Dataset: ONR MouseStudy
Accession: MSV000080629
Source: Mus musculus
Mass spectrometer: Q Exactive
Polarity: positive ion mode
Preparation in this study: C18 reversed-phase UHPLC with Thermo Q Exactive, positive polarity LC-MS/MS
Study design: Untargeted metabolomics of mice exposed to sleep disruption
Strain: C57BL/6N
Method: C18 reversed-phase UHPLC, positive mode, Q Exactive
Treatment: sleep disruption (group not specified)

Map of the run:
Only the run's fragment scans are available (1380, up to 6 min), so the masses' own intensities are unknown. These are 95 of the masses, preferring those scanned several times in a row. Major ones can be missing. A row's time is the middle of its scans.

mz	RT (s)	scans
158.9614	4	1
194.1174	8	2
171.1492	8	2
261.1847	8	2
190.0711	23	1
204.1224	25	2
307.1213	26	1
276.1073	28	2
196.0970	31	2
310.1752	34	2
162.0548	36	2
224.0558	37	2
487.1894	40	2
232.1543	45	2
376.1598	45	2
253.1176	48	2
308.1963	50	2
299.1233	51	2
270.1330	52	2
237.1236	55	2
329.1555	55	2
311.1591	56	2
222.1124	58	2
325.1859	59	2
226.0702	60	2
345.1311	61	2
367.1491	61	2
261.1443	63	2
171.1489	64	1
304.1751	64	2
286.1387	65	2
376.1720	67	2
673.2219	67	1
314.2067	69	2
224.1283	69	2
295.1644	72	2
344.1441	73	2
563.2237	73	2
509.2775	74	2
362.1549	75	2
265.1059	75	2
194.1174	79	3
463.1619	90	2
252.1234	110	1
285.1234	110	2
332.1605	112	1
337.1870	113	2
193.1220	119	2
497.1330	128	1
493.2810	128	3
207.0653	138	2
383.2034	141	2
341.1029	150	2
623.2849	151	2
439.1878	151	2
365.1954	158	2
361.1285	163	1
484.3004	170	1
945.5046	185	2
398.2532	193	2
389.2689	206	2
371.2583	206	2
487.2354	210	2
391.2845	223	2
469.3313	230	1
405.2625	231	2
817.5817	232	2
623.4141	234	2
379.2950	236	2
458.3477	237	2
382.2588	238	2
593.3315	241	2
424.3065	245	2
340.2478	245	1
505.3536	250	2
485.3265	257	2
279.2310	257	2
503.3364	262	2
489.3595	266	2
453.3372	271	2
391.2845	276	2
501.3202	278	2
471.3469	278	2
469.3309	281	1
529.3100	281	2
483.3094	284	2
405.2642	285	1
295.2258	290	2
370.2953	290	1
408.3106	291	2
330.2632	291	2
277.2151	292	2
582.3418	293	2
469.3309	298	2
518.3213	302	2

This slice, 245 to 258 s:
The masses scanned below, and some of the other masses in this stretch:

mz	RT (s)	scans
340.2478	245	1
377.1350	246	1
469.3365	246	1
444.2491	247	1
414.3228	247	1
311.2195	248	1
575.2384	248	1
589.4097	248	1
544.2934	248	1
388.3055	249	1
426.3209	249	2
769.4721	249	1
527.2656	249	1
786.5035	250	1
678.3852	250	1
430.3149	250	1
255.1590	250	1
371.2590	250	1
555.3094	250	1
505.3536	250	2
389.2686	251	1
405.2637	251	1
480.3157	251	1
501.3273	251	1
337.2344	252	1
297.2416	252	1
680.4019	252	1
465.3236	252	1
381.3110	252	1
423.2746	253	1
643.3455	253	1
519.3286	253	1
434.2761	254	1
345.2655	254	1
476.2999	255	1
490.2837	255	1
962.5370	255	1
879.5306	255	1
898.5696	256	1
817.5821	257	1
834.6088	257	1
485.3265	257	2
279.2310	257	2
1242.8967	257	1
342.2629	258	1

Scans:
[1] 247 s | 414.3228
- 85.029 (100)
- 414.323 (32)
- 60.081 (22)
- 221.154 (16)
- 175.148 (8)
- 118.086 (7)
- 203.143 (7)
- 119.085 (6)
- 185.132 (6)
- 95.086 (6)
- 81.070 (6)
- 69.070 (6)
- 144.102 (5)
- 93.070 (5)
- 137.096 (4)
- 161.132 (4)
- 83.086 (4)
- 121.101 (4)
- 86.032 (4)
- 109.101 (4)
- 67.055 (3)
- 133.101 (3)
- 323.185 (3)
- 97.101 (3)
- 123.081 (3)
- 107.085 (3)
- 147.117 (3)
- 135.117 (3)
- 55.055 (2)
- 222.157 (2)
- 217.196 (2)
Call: [M+H]+ of CAR 16:1;O, C23H43NO5 (rule-based lipid annotation). The places of the oxygens and of any double bond are not determined.
Peaks: 414.323 C23H44NO5+ (precursor); 221.154 C14H21O2+; 203.143 C14H19O+; 185.132 C14H17+; 175.148 C13H19+; 144.102 C7H14NO2+; 137.096 C9H13O+; 119.085 C9H11+; 118.086 C5H12NO2+; 95.086 C7H11+; 93.070 C7H9+; 85.029 C4H5O2+; 81.070 C6H9+; 69.070 C5H9+; 60.081 C3H10N+

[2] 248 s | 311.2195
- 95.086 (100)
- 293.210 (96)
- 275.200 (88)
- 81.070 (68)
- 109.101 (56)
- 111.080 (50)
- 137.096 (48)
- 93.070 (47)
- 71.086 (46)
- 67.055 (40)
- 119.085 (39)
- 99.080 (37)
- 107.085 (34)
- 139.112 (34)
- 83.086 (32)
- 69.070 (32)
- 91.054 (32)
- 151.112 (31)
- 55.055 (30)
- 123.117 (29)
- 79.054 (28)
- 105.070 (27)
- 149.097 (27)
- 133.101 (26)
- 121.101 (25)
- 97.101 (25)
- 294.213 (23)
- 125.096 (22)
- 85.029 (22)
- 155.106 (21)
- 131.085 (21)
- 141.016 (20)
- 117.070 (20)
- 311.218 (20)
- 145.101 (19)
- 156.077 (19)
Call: Ion formula C18H31O4+; adduct and structure open.
Peaks: 311.218 C18H31O4+ (precursor); 293.210 C18H29O3+ (loss of H2O); 275.200 C18H27O2+ (loss of 2 H2O); 155.106 C9H15O2+; 151.112 C10H15O+; 149.097 C10H13O+; 145.101 C11H13+; 139.112 C9H15O+; 137.096 C9H13O+; 133.101 C10H13+; 131.085 C10H11+; 125.096 C8H13O+; 123.117 C9H15+; 121.101 C9H13+; 119.085 C9H11+; 117.070 C9H9+; 111.080 C7H11O+; 109.101 C8H13+; 107.085 C8H11+; 105.070 C8H9+; 99.080 C6H11O+; 97.101 C7H13+; 95.086 C7H11+; 93.070 C7H9+; 91.054 C7H7+; 85.029 C4H5O2+; 83.086 C6H11+; 81.070 C6H9+; 79.054 C6H7+; 71.086 C5H11+; 69.070 C5H9+; 67.055 C5H7+; 55.055 C4H7+

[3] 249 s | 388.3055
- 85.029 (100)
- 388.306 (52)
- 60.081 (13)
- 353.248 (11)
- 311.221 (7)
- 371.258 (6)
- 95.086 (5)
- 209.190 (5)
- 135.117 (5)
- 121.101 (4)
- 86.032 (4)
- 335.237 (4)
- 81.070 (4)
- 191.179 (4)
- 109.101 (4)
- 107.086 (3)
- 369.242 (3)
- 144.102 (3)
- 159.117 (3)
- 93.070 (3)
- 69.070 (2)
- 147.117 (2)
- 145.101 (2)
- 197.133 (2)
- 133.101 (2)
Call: Level 3: CAR 14:0;O | C21H41NO5 | [M+H]+.
Peaks: 388.306 C21H42NO5+ (precursor); 311.221 C18H31O4+; 209.190 C14H25O+; 135.117 C10H15+; 121.101 C9H13+; 95.086 C7H11+; 85.029 C4H5O2+; 60.081 C3H10N+

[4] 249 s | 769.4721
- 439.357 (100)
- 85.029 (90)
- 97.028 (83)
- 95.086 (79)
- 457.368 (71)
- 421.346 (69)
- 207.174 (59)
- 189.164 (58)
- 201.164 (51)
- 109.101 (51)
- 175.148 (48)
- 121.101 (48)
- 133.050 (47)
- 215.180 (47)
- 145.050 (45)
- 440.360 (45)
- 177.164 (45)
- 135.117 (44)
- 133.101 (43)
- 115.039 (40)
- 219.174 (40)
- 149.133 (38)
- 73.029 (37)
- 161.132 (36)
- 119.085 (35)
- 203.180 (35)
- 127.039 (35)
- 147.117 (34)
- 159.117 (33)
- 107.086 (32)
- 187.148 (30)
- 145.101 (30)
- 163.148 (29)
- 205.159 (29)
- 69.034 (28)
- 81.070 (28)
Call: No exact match. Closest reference: Cauloside C, CC1(C)CCC2(C(=O)O)CCC3(C)C(=CCC4C5(C)CCC(OC6OCC(O)C(O)C6OC6OC(CO)C(O)C(O)C6O)C(C)(CO)C5CCC43C)C2C1 ([M+H]+ 767.4576), shifted by +2.0157 (+H2). Likely C41H68O13, observed as [M+H]+. Treat the relationship as a lead only.
Peaks: 457.368 C30H49O3+; 439.357 C30H47O2+; 219.174 C15H23O+; 215.180 C16H23+; 207.174 C14H23O+; 203.180 C15H23+; 201.164 C15H21+; 189.164 C14H21+; 187.148 C14H19+; 177.164 C13H21+; 175.148 C13H19+; 163.148 C12H19+; 161.132 C12H17+; 159.117 C12H15+; 149.133 C11H17+; 147.117 C11H15+; 145.101 C11H13+; 145.050 C6H9O4+; 135.117 C10H15+; 133.101 C10H13+; 133.050 C5H9O4+; 127.039 C6H7O3+; 121.101 C9H13+; 119.085 C9H11+; 115.039 C5H7O3+; 109.101 C8H13+; 107.086 C8H11+; 97.028 C5H5O2+; 95.086 C7H11+; 85.029 C4H5O2+; 73.029 C3H5O2+

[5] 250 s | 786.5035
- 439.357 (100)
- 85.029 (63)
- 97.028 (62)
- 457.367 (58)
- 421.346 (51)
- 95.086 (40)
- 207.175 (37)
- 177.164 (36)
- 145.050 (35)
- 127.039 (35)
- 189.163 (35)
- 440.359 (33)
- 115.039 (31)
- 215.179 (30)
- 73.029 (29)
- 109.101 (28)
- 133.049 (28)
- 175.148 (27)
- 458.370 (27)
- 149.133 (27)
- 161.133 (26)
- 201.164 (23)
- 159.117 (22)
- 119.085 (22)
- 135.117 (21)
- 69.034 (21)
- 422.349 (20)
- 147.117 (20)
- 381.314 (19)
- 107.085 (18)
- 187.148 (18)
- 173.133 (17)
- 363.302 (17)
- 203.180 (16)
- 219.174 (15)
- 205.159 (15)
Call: Likely formula C41H68O13 ([M+NH4]+, ion C41H72NO13+). Likely class: Prenol lipids.
Peaks: 457.367 C30H49O3+; 439.357 C30H47O2+; 421.346 C30H45O+; 381.314 C27H41O+; 219.174 C15H23O+; 215.179 C16H23+; 207.175 C14H23O+; 205.159 C14H21O+; 203.180 C15H23+; 201.164 C15H21+; 189.163 C14H21+; 187.148 C14H19+; 177.164 C13H21+; 175.148 C13H19+; 173.133 C13H17+; 161.133 C12H17+; 159.117 C12H15+; 149.133 C11H17+; 147.117 C11H15+; 145.050 C6H9O4+; 135.117 C10H15+; 133.049 C5H9O4+; 127.039 C6H7O3+; 119.085 C9H11+; 115.039 C5H7O3+; 109.101 C8H13+; 107.085 C8H11+; 97.028 C5H5O2+; 95.086 C7H11+; 85.029 C4H5O2+; 73.029 C3H5O2+; 69.034 C4H5O+

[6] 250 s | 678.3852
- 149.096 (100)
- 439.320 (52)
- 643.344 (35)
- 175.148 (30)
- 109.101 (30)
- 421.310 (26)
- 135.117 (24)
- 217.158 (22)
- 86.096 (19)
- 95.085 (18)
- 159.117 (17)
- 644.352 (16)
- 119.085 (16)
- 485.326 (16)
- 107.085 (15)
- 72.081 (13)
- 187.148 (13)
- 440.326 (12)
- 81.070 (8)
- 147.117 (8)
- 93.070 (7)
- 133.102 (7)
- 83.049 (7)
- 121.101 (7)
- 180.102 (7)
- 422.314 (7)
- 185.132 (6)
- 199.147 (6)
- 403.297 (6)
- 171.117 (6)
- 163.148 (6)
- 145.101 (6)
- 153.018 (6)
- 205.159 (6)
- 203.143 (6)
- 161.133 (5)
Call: Likely formula C36H52O11 ([M+NH4]+, ion C36H56NO11+).
Peaks: 485.326 C30H45O5+; 440.326 C29H44O3+•; 439.320 C29H43O3+; 421.310 C29H41O2+; 403.297 C29H39O+; 217.158 C15H21O+; 205.159 C14H21O+; 203.143 C14H19O+; 199.147 C15H19+; 187.148 C14H19+; 185.132 C14H17+; 180.102 C10H14NO2+; 175.148 C13H19+; 171.117 C13H15+; 163.148 C12H19+; 161.133 C12H17+; 159.117 C12H15+; 153.018 C7H5O4+; 149.096 C10H13O+; 147.117 C11H15+; 145.101 C11H13+; 135.117 C10H15+; 133.102 C10H13+; 121.101 C9H13+; 119.085 C9H11+; 109.101 C8H13+; 107.085 C8H11+; 95.085 C7H11+; 93.070 C7H9+; 83.049 C5H7O+; 81.070 C6H9+

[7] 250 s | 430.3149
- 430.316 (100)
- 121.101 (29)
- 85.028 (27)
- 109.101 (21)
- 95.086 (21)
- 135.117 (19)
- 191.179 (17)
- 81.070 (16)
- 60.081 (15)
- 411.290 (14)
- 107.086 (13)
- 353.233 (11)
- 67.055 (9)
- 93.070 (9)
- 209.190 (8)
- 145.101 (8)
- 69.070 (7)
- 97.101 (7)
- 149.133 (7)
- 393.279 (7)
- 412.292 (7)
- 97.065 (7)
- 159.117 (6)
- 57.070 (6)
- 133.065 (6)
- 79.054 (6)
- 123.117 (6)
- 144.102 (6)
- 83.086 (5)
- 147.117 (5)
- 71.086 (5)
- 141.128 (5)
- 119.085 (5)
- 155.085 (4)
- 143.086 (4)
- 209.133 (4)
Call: CAR 16:1;O2, C23H43NO6, [M+H]+; acylcarnitine by its class-specific fragments.
Peaks: 430.316 C23H44NO6+ (precursor); 353.233 C20H33O5+; 209.190 C14H25O+; 209.133 C16H17+; 191.179 C14H23+; 159.117 C12H15+; 155.085 C12H11+; 149.133 C11H17+; 147.117 C11H15+; 145.101 C11H13+; 144.102 C7H14NO2+; 143.086 C11H11+; 141.128 C9H17O+; 135.117 C10H15+; 133.065 C9H9O+; 123.117 C9H15+; 121.101 C9H13+; 119.085 C9H11+; 109.101 C8H13+; 107.086 C8H11+; 97.101 C7H13+; 97.065 C6H9O+; 95.086 C7H11+; 93.070 C7H9+; 85.028 C4H5O2+; 83.086 C6H11+; 81.070 C6H9+; 79.054 C6H7+; 71.086 C5H11+; 69.070 C5H9+; 67.055 C5H7+; 60.081 C3H10N+; 57.070 C4H9+

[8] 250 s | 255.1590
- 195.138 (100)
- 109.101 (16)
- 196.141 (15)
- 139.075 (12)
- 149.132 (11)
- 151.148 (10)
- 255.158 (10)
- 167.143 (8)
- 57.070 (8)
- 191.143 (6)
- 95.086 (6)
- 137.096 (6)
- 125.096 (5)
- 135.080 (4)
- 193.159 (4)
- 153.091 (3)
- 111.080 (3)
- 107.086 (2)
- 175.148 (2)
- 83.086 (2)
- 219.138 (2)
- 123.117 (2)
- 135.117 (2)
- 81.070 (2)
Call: Ion formula C14H23O4+; adduct and structure open.
Peaks: 255.158 C14H23O4+ (precursor); 195.138 C12H19O2+ (loss of C2H4O2); 191.143 C13H19O+ (loss of CH2O2 + H2O); 167.143 C11H19O+ (loss of C3H4O3); 151.148 C11H19+; 149.132 C11H17+; 139.075 C8H11O2+; 137.096 C9H13O+; 125.096 C8H13O+; 109.101 C8H13+; 95.086 C7H11+; 57.070 C4H9+

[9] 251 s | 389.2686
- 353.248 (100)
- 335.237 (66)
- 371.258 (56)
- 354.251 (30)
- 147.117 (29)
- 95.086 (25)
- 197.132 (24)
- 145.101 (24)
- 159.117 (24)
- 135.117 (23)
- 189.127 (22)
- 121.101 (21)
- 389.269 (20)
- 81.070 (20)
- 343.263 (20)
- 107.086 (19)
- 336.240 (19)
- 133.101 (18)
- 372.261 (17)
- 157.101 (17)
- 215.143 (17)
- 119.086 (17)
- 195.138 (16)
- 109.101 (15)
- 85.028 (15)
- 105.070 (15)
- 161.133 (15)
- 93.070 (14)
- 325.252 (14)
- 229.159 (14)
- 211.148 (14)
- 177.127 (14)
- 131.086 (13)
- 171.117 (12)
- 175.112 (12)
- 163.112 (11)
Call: Ion formula C24H37O4+; adduct and structure open. Likely class: Steroids and steroid derivatives.
Peaks: 389.269 C24H37O4+ (precursor); 371.258 C24H35O3+ (loss of H2O); 353.248 C24H33O2+ (loss of 2 H2O); 343.263 C23H35O2+ (loss of CH2O2); 335.237 C24H31O+ (loss of 3 H2O); 325.252 C23H33O+ (loss of CH2O2 + H2O); 229.159 C16H21O+; 215.143 C15H19O+; 211.148 C16H19+; 197.132 C15H17+; 195.138 C12H19O2+; 189.127 C13H17O+; 177.127 C12H17O+; 175.112 C12H15O+; 171.117 C13H15+; 163.112 C11H15O+; 161.133 C12H17+; 159.117 C12H15+; 157.101 C12H13+; 147.117 C11H15+; 145.101 C11H13+; 135.117 C10H15+; 133.101 C10H13+; 131.086 C10H11+; 121.101 C9H13+; 119.086 C9H11+; 109.101 C8H13+; 107.086 C8H11+; 105.070 C8H9+; 95.086 C7H11+; 93.070 C7H9+; 85.028 C4H5O2+; 81.070 C6H9+

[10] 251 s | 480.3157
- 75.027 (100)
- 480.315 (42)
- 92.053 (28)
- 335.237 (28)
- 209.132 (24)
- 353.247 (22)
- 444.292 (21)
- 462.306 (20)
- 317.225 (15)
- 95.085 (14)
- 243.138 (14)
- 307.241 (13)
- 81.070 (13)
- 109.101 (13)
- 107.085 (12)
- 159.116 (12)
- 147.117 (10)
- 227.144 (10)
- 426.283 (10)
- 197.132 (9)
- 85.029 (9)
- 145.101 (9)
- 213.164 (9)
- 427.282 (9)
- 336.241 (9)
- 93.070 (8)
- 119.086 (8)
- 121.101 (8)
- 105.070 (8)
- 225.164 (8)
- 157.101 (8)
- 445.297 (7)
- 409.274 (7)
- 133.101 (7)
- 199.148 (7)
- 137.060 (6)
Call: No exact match. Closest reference: a known compound, CSCCNC1CCC2(C)C(C1)CC(O)C1C2CC(O)C2(C)C(C(C)CCC(=O)O)CCC12 ([M+H]+ 482.3299), shifted by -2.0157 (-H2). Ion C27H46NO4S+, neutral C27H45NO4S. Likely change: two fewer hydrogens (one more ring or double bond). The formula is firmer than the structure.
Peaks: 480.315 C27H46NO4S+ (precursor); 462.306 C27H44NO3S+ (loss of H2O); 444.292 C27H42NO2S+ (loss of 2 H2O); 353.247 C24H33O2+; 335.237 C24H31O+; 317.225 C24H29+; 243.138 C16H19O2+; 227.144 C16H19O+; 225.164 C17H21+; 213.164 C16H21+; 209.132 C16H17+; 199.148 C15H19+; 197.132 C15H17+; 159.116 C12H15+; 157.101 C12H13+; 147.117 C11H15+; 145.101 C11H13+; 133.101 C10H13+; 121.101 C9H13+; 119.086 C9H11+; 109.101 C8H13+; 107.085 C8H11+; 105.070 C8H9+; 95.085 C7H11+; 93.070 C7H9+; 92.053 C3H10NS+; 81.070 C6H9+; 75.027 C3H7S+

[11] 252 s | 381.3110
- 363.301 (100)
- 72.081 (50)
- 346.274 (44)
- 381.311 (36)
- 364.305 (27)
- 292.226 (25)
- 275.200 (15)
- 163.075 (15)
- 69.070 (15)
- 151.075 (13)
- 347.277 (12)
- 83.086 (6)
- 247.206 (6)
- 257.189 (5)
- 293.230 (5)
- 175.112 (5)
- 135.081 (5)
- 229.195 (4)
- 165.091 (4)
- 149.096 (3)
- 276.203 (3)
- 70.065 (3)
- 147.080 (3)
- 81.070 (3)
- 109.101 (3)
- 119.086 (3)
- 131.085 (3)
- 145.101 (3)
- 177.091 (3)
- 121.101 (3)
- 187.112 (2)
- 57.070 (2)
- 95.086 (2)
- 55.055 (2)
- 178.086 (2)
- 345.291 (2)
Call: Ion formula C22H41N2O3+; adduct and structure open.
Peaks: 381.311 C22H41N2O3+ (precursor); 363.301 C22H39N2O2+ (loss of H2O); 346.274 C22H36NO2+ (loss of H2O + NH3); 292.226 C18H30NO2+ (loss of C4H11NO); 247.206 C17H27O+; 175.112 C12H15O+; 165.091 C10H13O2+; 163.075 C10H11O2+; 151.075 C9H11O2+; 135.081 C9H11O+; 83.086 C6H11+; 72.081 C4H10N+; 69.070 C5H9+

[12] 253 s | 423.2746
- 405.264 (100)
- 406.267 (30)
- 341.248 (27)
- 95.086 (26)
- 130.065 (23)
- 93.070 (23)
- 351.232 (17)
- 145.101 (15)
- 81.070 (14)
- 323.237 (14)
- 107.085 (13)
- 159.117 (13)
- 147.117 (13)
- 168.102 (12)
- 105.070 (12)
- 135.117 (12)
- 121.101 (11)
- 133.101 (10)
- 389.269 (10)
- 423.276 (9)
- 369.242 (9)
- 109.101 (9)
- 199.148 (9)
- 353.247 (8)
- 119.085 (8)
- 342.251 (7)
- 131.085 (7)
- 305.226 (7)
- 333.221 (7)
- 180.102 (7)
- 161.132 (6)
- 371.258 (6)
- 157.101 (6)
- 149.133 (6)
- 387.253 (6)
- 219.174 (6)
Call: Likely formula C24H38O6 ([M+H]+, ion C24H39O6+).
Peaks: 423.276 C24H39O6+ (precursor); 405.264 C24H37O5+ (loss of H2O); 387.253 C24H35O4+ (loss of 2 H2O); 369.242 C24H33O3+ (loss of 3 H2O); 351.232 C24H31O2+; 341.248 C23H33O2+; 333.221 C24H29O+; 323.237 C23H31O+; 305.226 C23H29+; 219.174 C15H23O+; 199.148 C15H19+; 161.132 C12H17+; 159.117 C12H15+; 157.101 C12H13+; 149.133 C11H17+; 147.117 C11H15+; 145.101 C11H13+; 135.117 C10H15+; 133.101 C10H13+; 131.085 C10H11+; 121.101 C9H13+; 119.085 C9H11+; 109.101 C8H13+; 107.085 C8H11+; 105.070 C8H9+; 95.086 C7H11+; 93.070 C7H9+; 81.070 C6H9+

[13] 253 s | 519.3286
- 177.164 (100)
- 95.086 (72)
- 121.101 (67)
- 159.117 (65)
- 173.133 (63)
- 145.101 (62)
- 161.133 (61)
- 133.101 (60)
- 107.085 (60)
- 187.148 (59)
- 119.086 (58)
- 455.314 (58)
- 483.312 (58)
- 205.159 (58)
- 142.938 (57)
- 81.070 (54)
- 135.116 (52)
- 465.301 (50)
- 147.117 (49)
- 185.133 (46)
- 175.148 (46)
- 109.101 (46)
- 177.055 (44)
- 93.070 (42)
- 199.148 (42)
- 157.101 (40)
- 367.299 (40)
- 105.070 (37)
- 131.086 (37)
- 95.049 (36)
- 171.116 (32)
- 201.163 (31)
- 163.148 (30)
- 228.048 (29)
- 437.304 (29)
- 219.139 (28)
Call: Likely formula C30H46O7 ([M+H]+, ion C30H47O7+).
Peaks: 483.312 C30H43O5+ (loss of 2 H2O); 465.301 C30H41O4+ (loss of 3 H2O); 455.314 C29H43O4+ (loss of CH2O2 + H2O); 437.304 C29H41O3+; 367.299 C26H39O+; 219.139 C14H19O2+; 205.159 C14H21O+; 201.163 C15H21+; 199.148 C15H19+; 187.148 C14H19+; 185.133 C14H17+; 177.164 C13H21+; 177.055 C10H9O3+; 175.148 C13H19+; 173.133 C13H17+; 171.116 C13H15+; 163.148 C12H19+; 161.133 C12H17+; 159.117 C12H15+; 157.101 C12H13+; 147.117 C11H15+; 145.101 C11H13+; 135.116 C10H15+; 133.101 C10H13+; 131.086 C10H11+; 121.101 C9H13+; 119.086 C9H11+; 109.101 C8H13+; 107.085 C8H11+; 105.070 C8H9+; 95.086 C7H11+; 95.049 C6H7O+; 93.070 C7H9+; 81.070 C6H9+

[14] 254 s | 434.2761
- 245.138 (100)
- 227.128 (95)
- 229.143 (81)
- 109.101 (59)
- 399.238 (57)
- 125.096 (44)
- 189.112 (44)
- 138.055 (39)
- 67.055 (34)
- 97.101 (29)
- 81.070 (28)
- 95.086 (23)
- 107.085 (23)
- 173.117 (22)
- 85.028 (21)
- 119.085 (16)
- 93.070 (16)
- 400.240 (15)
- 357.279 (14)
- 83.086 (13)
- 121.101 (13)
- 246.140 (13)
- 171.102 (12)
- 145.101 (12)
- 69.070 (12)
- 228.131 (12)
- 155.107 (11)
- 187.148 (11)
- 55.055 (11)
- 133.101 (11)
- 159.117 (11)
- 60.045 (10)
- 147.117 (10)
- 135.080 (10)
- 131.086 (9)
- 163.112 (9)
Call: Ion formula C21H40NO8+; adduct and structure open.
Peaks: 399.238 C21H35O7+ (loss of H2O + NH3); 245.138 C12H21O5+; 229.143 C12H21O4+; 227.128 C12H19O4+; 189.112 C9H17O4+; 187.148 C14H19+; 173.117 C9H17O3+; 171.102 C9H15O3+; 163.112 C11H15O+; 159.117 C12H15+; 155.107 C9H15O2+; 147.117 C11H15+; 145.101 C11H13+; 135.080 C9H11O+; 133.101 C10H13+; 131.086 C10H11+; 125.096 C8H13O+; 121.101 C9H13+; 119.085 C9H11+; 109.101 C8H13+; 107.085 C8H11+; 97.101 C7H13+; 95.086 C7H11+; 93.070 C7H9+; 85.028 C4H5O2+; 83.086 C6H11+; 81.070 C6H9+; 69.070 C5H9+; 67.055 C5H7+; 55.055 C4H7+

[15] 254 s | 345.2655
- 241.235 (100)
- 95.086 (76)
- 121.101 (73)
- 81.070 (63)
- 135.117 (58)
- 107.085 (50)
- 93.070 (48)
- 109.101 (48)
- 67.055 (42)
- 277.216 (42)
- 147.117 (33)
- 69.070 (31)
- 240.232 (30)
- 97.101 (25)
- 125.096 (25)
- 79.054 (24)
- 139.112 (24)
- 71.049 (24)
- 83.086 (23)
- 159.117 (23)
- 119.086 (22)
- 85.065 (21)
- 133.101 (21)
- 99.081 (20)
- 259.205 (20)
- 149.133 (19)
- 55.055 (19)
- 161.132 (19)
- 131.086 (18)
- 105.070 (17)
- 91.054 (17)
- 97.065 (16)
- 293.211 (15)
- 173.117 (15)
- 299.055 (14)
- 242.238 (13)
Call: Likely formula C19H36O5 ([M+H]+, ion C19H37O5+). Likely class: Fatty Acyls.
Peaks: 293.211 C18H29O3+; 277.216 C18H29O2+; 259.205 C18H27O+; 173.117 C9H17O3+; 161.132 C12H17+; 159.117 C12H15+; 149.133 C11H17+; 147.117 C11H15+; 139.112 C9H15O+; 135.117 C10H15+; 133.101 C10H13+; 131.086 C10H11+; 125.096 C8H13O+; 121.101 C9H13+; 119.086 C9H11+; 109.101 C8H13+; 107.085 C8H11+; 105.070 C8H9+; 99.081 C6H11O+; 97.101 C7H13+; 97.065 C6H9O+; 95.086 C7H11+; 93.070 C7H9+; 91.054 C7H7+; 85.065 C5H9O+; 83.086 C6H11+; 81.070 C6H9+; 79.054 C6H7+; 71.049 C4H7O+; 69.070 C5H9+; 67.055 C5H7+; 55.055 C4H7+

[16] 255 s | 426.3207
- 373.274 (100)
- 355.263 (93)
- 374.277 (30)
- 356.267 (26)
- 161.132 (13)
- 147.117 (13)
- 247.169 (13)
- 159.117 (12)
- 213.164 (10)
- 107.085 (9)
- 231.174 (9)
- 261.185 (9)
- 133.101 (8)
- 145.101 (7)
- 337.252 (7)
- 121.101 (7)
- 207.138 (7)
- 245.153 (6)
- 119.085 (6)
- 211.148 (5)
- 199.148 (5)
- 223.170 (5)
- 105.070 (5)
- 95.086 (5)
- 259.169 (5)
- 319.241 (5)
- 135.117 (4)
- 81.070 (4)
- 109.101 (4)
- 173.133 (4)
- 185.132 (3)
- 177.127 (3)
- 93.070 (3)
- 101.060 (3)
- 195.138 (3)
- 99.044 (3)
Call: [M+NH4]+, C24H40O5, CC(CCC(=O)O)C1CCC2C3C(O)CC4CC(O)CCC4(C)C3CC(O)C12C, cholic acid [level 2] A positional isomer or stereoisomer could give the same spectrum. (Lipids and lipid-like molecules / Steroids and steroid derivatives).
Peaks: 373.274 C24H37O3+ (loss of 2 H2O + NH3); 355.263 C24H35O2+; 337.252 C24H33O+; 213.164 C16H21+; 199.148 C15H19+; 185.132 C14H17+; 173.133 C13H17+; 161.132 C12H17+; 159.117 C12H15+; 147.117 C11H15+; 145.101 C11H13+; 135.117 C10H15+; 133.101 C10H13+; 121.101 C9H13+; 119.085 C9H11+; 107.085 C8H11+; 105.070 C8H9+; 101.060 C5H9O2+; 95.086 C7H11+; 93.070 C7H9+; 81.070 C6H9+

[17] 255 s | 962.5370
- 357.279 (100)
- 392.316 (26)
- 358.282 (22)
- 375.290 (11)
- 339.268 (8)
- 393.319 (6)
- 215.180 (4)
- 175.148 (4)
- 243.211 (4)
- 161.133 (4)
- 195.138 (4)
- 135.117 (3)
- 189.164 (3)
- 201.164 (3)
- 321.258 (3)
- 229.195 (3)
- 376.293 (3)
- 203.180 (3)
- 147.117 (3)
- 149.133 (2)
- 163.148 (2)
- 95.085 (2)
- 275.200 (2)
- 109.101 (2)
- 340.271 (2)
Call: [2M+NH4]+ of C24H40O7S; probably CC(CCC(=O)O)C1CCC2C3CCC4CC(OS(=O)(=O)O)CCC4(C)C3CC(O)C12C or a near isomer. Another ion of the same compound would help confirm this.
Peaks: 392.316 C24H42NO3+; 375.290 C24H39O3+; 357.279 C24H37O2+; 339.268 C24H35O+; 215.180 C16H23+; 175.148 C13H19+

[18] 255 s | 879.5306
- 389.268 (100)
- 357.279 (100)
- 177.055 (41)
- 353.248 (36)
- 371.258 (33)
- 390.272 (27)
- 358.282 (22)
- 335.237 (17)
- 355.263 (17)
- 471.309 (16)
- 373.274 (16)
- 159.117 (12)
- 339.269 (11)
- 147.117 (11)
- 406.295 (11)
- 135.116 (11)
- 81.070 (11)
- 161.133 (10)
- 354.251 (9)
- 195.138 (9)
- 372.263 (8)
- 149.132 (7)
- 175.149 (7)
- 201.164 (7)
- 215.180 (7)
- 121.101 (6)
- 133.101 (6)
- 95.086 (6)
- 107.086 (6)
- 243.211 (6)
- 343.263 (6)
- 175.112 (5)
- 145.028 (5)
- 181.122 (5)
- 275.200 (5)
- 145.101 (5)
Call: Low-mass fragments fit 161.133 C12H17+, 159.117 C12H15+, 149.132 C11H17+, 147.117 C11H15+, 145.101 C11H13+, 135.116 C10H15+, 133.101 C10H13+, 121.101 C9H13+, 107.086 C8H11+, 95.086 C7H11+, 81.070 C6H9+. No confident formula. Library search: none.

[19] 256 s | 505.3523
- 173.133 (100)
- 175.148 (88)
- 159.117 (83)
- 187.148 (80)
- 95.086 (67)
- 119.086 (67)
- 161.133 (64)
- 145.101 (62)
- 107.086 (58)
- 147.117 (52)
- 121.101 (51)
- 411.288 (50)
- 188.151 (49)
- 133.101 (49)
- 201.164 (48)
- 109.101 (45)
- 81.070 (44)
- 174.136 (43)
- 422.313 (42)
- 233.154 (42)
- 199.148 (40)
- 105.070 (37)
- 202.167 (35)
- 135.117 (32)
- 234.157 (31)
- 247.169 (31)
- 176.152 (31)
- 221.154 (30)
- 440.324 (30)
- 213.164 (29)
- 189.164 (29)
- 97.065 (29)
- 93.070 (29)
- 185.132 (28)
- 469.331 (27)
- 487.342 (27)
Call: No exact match. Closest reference: ilexgeninA, CC1CCC2(C(=O)O)CCC3(C)C(=CCC4C5(C)CCC(O)C(C)(C(=O)O)C5CCC43C)C2C1(C)O ([M+H]+ 503.3367), shifted by +2.0157 (+H2). So [M+H]+ of C30H48O6. Treat the relationship as a lead only.
Peaks: 487.342 C30H47O5+ (loss of H2O); 469.331 C30H45O4+ (loss of 2 H2O); 247.169 C16H23O2+; 221.154 C14H21O2+; 213.164 C16H21+; 201.164 C15H21+; 199.148 C15H19+; 189.164 C14H21+; 187.148 C14H19+; 185.132 C14H17+; 175.148 C13H19+; 173.133 C13H17+; 161.133 C12H17+; 159.117 C12H15+; 147.117 C11H15+; 145.101 C11H13+; 135.117 C10H15+; 133.101 C10H13+; 121.101 C9H13+; 119.086 C9H11+; 109.101 C8H13+; 107.086 C8H11+; 105.070 C8H9+; 95.086 C7H11+; 93.070 C7H9+; 81.070 C6H9+

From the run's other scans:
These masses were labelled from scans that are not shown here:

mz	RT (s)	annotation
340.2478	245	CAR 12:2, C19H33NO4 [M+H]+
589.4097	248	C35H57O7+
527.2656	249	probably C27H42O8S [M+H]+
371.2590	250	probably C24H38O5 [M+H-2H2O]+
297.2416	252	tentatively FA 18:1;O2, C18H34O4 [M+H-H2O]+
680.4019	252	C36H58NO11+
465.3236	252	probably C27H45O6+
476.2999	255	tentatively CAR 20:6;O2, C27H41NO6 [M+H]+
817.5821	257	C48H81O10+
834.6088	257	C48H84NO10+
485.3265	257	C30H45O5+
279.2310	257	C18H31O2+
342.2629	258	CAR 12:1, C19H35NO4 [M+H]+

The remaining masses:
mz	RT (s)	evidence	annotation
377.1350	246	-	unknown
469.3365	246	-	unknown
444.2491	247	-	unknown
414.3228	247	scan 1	CAR 16:1;O, C23H43NO5 [M+H]+
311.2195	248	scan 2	C18H31O4+
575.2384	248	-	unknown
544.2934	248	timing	probably [M+NH4]+ of the molecule that gives 527.2656 (C27H42O8S)
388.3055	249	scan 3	CAR 14:0;O, C21H41NO5 [M+H]+
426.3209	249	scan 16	putatively cholic acid, C24H40O5 [M+NH4]+
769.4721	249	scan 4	probably C41H68O13 [M+H]+
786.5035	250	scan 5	probably C41H68O13 [M+NH4]+
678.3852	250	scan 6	probably C36H52O11 [M+NH4]+
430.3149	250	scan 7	CAR 16:1;O2, C23H43NO6 [M+H]+
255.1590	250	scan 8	C14H23O4+
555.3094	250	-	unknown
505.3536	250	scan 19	probably C30H48O6 [M+H]+
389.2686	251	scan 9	C24H37O4+
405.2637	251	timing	probably [M+H-H2O]+ of the molecule that gives 423.2746 (C24H38O6)
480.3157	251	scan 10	probably C27H45NO4S [M+H]+
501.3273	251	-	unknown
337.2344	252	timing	probably [M+Na]+ of the molecule that gives 297.2416 (tentatively FA 18:1;O2)
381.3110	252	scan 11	C22H41N2O3+
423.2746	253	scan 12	probably C24H38O6 [M+H]+
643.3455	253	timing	probably [M+H-H2O]+ of the molecule that gives 678.3852 (C36H52O11)
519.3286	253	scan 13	probably C30H46O7 [M+H]+
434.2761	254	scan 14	C21H40NO8+
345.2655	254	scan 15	probably C19H36O5 [M+H]+
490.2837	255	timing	probably [M+NH4]+ of the molecule that gives 962.5370 (C24H40O7S)
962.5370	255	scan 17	likely CC(CCC(=O)O)C1CCC2C3CCC4CC(OS(=O)(=O)O)CCC4(C)C3CC(O)C12C or an isomer, C24H40O7S [2M+NH4]+
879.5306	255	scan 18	unknown
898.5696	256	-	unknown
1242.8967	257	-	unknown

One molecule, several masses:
- At 249 s, 2 masses probably come from one molecule, C27H42O8S: 527.2656 [M+H]+ and 544.2934 [M+NH4]+.
- At 250 s, 2 masses probably come from one molecule, C36H52O11: 678.3852 [M+NH4]+ and 643.3455 [M+H-H2O]+.
- At 252 s, 2 masses probably come from one molecule, tentatively FA 18:1;O2 (C18H34O4): 297.2416 [M+H-H2O]+ and 337.2344 [M+Na]+.
- At 253 s, 2 masses probably come from one molecule, C24H38O6: 423.2746 [M+H]+ and 405.2637 [M+H-H2O]+.
- At 255 s, 2 masses probably come from one molecule, likely CC(CCC(=O)O)C1CCC2C3CCC4CC(OS(=O)(=O)O)CCC4(C)C3CC(O)C12C or an isomer (C24H40O7S): 962.5370 [2M+NH4]+ and 490.2837 [M+NH4]+.